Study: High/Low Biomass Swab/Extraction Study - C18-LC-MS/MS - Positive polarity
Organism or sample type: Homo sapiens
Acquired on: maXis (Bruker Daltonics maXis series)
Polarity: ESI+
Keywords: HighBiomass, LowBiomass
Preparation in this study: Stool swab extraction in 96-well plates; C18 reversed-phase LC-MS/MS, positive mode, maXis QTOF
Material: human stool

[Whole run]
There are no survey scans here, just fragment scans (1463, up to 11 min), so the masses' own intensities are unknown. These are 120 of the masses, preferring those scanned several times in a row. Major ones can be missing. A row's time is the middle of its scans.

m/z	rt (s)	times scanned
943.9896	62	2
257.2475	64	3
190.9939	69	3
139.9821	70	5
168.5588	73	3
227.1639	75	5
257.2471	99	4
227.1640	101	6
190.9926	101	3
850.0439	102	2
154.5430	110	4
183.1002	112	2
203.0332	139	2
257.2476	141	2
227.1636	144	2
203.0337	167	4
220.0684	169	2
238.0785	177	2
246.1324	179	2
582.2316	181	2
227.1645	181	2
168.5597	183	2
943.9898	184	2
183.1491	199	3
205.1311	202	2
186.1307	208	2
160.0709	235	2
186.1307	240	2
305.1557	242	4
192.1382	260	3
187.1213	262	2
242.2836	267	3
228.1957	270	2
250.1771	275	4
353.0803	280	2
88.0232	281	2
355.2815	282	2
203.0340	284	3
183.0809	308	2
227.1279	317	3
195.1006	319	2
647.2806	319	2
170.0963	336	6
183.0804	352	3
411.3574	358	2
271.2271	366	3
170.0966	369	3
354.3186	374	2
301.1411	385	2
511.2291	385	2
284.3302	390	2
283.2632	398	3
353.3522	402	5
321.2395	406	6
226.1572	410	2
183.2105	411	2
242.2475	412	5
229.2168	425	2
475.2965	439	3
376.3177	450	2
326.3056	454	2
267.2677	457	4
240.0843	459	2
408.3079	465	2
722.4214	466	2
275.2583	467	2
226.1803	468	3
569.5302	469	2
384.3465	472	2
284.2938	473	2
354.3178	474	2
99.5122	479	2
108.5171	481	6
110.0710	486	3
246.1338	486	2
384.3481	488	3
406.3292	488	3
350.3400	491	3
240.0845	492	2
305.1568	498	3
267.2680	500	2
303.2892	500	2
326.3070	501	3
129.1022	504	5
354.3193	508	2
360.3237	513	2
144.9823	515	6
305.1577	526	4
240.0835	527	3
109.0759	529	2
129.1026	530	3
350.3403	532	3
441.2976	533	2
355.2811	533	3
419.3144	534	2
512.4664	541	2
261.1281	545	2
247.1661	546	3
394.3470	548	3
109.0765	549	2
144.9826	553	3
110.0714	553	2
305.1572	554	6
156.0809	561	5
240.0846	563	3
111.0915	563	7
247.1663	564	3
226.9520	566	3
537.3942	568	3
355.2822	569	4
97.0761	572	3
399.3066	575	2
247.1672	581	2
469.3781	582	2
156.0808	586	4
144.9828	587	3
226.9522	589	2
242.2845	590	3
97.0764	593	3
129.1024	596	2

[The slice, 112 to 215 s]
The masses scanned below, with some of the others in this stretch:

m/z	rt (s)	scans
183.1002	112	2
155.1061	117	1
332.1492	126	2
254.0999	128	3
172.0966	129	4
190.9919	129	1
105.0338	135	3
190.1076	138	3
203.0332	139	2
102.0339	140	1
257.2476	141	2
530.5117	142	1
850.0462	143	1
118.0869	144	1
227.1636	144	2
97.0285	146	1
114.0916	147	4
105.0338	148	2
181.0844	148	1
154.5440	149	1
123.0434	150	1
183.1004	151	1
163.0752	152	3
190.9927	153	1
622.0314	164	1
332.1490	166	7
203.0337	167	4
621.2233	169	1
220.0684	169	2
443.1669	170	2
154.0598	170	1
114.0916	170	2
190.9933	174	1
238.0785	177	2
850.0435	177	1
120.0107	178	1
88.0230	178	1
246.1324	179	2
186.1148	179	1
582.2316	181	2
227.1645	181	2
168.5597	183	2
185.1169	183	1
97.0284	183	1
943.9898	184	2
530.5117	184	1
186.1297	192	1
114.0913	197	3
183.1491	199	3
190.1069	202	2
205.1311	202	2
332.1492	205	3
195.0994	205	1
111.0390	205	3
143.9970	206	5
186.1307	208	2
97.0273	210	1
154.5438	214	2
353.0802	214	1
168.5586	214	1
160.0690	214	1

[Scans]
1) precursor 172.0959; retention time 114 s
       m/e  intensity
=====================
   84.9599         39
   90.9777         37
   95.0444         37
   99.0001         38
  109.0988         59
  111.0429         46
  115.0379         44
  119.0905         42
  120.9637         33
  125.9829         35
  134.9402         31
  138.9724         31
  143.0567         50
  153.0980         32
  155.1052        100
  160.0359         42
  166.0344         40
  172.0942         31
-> Best ion formula, uncertain: C8H14NO3+. This scan alone may not settle the call. Much of the strong signal is not assigned to this ion.

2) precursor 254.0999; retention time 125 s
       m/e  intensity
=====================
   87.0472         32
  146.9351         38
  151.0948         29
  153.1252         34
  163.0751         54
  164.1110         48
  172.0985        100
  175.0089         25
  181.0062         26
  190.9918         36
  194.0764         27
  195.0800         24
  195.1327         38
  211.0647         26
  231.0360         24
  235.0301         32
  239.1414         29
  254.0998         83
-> Best ion formula, uncertain: C10H17NNaO5+. This ion alone may not settle the call. Much of the strong signal is not assigned to this ion.

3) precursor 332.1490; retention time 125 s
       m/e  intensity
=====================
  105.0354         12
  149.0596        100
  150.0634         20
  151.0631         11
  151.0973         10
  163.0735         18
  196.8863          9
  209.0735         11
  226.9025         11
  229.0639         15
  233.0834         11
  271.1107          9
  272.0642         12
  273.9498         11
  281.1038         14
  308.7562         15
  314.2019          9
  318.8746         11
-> C18H22NO5+; most likely C18H21NO5 as [M+H]+. No structure assigned. This scan alone may not settle the call.

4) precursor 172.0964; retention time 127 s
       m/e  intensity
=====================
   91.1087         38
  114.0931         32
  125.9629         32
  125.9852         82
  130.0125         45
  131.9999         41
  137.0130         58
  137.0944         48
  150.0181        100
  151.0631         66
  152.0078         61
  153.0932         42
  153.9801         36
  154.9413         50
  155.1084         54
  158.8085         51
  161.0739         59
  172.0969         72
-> Best ion formula, uncertain: C8H14NO3+. This scan alone may not settle the call. Much of the strong signal is not assigned to this ion.

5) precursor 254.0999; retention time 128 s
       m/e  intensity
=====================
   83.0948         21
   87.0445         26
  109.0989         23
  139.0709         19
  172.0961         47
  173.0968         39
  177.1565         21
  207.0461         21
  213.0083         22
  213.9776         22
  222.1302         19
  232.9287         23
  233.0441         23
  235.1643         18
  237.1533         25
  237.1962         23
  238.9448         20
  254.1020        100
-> Best ion formula, uncertain: C10H17NNaO5+. This ion alone may not settle the call. Much of the strong signal is not assigned to this ion.

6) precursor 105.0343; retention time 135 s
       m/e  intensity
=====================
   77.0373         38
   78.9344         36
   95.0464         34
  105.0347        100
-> The ion is C7H5O+. May be an in-source fragment.

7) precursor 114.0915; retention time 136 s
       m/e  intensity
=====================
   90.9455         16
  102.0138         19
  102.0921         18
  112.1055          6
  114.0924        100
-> C6H12NO+; most likely C6H11NO as [M+H]+. No structure assigned.

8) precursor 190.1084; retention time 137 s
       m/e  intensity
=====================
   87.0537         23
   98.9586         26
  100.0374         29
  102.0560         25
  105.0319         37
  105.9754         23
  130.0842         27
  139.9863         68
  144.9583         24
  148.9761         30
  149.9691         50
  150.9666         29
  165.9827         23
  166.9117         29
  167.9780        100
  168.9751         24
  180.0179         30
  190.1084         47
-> Best ion formula, uncertain: C8H16NO4+. This scan alone may not settle the call. Much of the strong signal is not assigned to this ion.

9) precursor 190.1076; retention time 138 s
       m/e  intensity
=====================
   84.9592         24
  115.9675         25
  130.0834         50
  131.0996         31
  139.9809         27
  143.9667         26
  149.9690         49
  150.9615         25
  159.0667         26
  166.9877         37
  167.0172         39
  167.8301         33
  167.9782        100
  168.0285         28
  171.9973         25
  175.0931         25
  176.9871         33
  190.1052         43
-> Best ion formula, uncertain: C8H16NO4+. This scan alone may not settle the call. Much of the strong signal is not assigned to this ion.

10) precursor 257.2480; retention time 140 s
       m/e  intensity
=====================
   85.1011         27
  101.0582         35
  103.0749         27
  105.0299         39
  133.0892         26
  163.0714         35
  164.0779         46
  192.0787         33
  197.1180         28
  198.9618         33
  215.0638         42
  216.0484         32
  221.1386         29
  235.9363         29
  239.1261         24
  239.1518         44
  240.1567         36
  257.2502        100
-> Fragment formulas: 103.0749 C5H11O2+, 85.1011 C6H13+. Best ion formula, uncertain: C16H33O2+. Much of the strong signal is not assigned to this ion.

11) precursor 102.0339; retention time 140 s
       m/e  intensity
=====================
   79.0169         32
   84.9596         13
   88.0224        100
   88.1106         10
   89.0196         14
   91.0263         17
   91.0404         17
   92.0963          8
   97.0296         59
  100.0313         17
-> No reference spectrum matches. No formula scored well.

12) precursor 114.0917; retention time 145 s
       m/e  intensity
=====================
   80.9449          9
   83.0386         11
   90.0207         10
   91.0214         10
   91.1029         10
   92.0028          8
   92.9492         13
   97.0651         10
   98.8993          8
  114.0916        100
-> Best ion formula, uncertain: C6H12NO+.

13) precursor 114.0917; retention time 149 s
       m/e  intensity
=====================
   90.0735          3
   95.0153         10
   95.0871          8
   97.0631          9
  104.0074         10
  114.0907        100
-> Best ion formula, uncertain: C6H12NO+.

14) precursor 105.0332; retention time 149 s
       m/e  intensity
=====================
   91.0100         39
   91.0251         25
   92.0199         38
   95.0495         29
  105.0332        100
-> The ion is C7H5O+. This scan alone may not settle the call. Much of the strong signal is not assigned to this ion.

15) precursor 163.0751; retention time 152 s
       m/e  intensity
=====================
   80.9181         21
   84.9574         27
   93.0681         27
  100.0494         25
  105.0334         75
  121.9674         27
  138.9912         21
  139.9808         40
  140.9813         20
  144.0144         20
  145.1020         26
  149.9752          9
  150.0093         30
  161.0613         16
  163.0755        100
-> Best ion formula, uncertain: C10H11O2+.

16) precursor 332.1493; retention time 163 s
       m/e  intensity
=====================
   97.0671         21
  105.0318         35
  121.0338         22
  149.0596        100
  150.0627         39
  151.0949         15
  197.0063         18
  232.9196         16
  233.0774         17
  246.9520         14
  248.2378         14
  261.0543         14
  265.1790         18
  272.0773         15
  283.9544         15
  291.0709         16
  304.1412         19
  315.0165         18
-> Best ion formula, uncertain: C18H22NO5+. Much of the strong signal is not assigned to this ion.

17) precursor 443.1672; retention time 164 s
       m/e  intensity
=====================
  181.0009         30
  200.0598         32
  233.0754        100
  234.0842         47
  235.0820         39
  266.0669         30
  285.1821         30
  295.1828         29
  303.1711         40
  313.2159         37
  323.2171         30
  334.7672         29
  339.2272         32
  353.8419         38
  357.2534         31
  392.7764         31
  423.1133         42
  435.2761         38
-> Best ion formula, uncertain: C22H28NaO8+. This ion alone may not settle the call. Much of the strong signal is not assigned to this ion.

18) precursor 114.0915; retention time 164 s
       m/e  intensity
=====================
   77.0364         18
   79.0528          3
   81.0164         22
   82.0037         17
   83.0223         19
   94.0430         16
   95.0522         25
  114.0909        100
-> Best ion formula, uncertain: C6H12NO+.

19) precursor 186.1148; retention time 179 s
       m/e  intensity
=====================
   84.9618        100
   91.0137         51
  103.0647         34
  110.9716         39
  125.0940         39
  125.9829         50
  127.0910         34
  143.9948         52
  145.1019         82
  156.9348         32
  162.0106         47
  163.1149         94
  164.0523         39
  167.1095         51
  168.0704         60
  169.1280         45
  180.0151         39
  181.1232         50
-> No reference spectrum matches. No formula scored well. By mass alone: 145.1019 C11H13+.

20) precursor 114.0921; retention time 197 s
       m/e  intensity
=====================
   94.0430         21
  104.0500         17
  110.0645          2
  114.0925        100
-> Best ion formula, uncertain: C6H12NO+. This scan alone may not settle the call.

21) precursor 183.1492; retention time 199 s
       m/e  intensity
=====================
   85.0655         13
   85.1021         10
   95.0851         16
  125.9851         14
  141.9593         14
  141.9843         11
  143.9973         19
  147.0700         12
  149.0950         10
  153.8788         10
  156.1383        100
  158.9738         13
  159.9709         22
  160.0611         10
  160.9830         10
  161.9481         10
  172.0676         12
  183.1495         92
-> The ion is C10H19N2O+. This scan alone may not settle the call.

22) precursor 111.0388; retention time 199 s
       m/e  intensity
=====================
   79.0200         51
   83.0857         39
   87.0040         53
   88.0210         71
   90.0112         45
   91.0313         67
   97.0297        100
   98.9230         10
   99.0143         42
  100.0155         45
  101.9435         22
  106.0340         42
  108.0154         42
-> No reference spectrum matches. No formula scored well. Neutral losses: HF to 91.0313.

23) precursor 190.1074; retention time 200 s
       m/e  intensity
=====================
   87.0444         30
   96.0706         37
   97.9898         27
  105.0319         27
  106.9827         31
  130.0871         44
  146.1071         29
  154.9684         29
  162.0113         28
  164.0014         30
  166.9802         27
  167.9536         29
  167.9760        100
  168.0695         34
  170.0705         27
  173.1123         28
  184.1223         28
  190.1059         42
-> Best ion formula, uncertain: C8H16NO4+. This scan alone may not settle the call. Much of the strong signal is not assigned to this ion.

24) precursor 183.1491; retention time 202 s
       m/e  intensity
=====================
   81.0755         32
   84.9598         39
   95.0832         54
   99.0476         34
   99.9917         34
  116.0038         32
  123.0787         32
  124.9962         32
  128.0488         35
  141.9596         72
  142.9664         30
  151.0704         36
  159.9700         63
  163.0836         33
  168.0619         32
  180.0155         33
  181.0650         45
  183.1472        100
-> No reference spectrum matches. No formula scored well.

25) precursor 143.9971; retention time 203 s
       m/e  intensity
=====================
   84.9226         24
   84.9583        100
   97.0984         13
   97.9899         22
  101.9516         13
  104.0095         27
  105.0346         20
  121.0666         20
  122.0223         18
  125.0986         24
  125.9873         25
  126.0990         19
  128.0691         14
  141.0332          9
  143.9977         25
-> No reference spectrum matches. No formula scored well. Neutral losses: H2O to 125.9873, C3H9N to 84.9226.

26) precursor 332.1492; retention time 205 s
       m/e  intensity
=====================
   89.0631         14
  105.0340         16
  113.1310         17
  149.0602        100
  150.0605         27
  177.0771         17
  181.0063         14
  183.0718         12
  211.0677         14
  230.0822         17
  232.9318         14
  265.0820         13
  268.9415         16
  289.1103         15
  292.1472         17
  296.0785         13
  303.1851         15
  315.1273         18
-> Best ion formula, uncertain: C18H22NO5+.

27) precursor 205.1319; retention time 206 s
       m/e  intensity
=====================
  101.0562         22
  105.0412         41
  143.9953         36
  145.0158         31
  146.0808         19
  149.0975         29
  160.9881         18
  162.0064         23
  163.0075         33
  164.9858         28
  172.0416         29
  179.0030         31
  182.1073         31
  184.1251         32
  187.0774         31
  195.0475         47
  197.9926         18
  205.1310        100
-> Best ion formula, uncertain: C10H18N2NaO+. This ion alone may not settle the call. Much of the strong signal is not assigned to this ion.

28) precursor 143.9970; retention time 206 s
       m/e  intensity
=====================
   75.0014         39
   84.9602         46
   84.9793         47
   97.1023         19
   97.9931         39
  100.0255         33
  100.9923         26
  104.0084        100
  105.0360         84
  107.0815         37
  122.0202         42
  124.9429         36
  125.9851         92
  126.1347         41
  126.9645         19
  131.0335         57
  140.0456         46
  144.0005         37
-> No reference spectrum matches. No formula scored well. Neutral losses: H2O to 125.9851.

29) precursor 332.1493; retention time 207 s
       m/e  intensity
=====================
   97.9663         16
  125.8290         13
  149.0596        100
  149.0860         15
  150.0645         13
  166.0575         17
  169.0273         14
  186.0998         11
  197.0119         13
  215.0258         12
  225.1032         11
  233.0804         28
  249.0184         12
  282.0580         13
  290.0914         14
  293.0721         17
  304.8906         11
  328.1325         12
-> Peaks explained: 233.0804 C13H13O4+, 149.0596 C9H9O2+. Best ion formula, uncertain: C18H22NO5+. Much of the strong signal is not assigned to this ion.

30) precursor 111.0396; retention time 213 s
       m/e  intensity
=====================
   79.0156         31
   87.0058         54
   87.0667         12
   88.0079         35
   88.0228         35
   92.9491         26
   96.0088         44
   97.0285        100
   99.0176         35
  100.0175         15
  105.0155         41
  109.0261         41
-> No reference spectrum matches. No formula scored well.

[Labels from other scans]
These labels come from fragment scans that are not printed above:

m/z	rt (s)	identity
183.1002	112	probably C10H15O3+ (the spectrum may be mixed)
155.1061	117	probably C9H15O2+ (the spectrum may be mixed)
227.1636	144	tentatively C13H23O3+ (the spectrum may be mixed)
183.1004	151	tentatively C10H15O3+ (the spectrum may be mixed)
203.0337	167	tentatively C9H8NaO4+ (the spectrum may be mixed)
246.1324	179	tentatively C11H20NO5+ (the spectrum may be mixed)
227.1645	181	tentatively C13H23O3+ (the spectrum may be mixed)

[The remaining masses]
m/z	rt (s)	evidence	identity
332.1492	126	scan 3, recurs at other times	probably C18H21NO5 [M+H]+ (perhaps background, or a peak's tail)
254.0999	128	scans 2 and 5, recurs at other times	tentatively C10H17NNaO5+ (the spectrum may be mixed) (perhaps background, or a peak's tail)
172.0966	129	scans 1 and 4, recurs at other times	tentatively C8H14NO3+ (the spectrum may be mixed) (perhaps background, or a peak's tail)
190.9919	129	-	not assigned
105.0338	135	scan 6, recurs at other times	probably C7H5O+ (perhaps background, or a peak's tail)
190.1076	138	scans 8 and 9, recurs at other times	tentatively C8H16NO4+ (the spectrum may be mixed) (perhaps background, or a peak's tail)
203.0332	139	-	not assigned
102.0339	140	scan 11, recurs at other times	not assigned (perhaps background, or a peak's tail)
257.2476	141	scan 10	tentatively C16H33O2+ (the spectrum may be mixed)
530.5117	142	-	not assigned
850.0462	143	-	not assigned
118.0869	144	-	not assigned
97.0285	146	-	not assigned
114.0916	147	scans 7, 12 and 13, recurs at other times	probably C6H11NO [M+H]+ (perhaps background, or a peak's tail)
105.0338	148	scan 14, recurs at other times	probably C7H5O+ (the spectrum may be mixed) (perhaps background, or a peak's tail)
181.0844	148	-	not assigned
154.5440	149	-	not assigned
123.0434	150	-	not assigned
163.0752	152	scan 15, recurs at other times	tentatively C10H11O2+ (perhaps background, or a peak's tail)
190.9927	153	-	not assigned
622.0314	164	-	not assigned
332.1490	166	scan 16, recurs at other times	tentatively C18H22NO5+ (the spectrum may be mixed) (perhaps background, or a peak's tail)
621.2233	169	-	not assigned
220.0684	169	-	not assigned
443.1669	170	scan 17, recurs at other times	tentatively C22H28NaO8+ (the spectrum may be mixed) (perhaps background, or a peak's tail)
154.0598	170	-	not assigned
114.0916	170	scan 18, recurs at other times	tentatively C6H12NO+ (perhaps background, or a peak's tail)
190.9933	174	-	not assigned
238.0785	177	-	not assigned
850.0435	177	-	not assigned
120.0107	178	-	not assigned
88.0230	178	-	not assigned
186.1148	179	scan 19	not assigned
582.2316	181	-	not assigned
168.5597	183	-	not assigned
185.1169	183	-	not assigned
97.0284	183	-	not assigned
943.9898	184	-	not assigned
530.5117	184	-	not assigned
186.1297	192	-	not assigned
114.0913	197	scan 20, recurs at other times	tentatively C6H12NO+ (perhaps background, or a peak's tail)
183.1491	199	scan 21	probably C10H19N2O+
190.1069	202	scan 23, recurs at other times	tentatively C8H16NO4+ (the spectrum may be mixed) (perhaps background, or a peak's tail)
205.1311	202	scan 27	tentatively C10H18N2NaO+ (the spectrum may be mixed)
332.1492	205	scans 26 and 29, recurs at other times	tentatively C18H22NO5+ (perhaps background, or a peak's tail)
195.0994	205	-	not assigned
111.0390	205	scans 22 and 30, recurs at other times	not assigned (perhaps background, or a peak's tail)
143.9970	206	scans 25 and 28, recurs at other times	not assigned (perhaps background, or a peak's tail)
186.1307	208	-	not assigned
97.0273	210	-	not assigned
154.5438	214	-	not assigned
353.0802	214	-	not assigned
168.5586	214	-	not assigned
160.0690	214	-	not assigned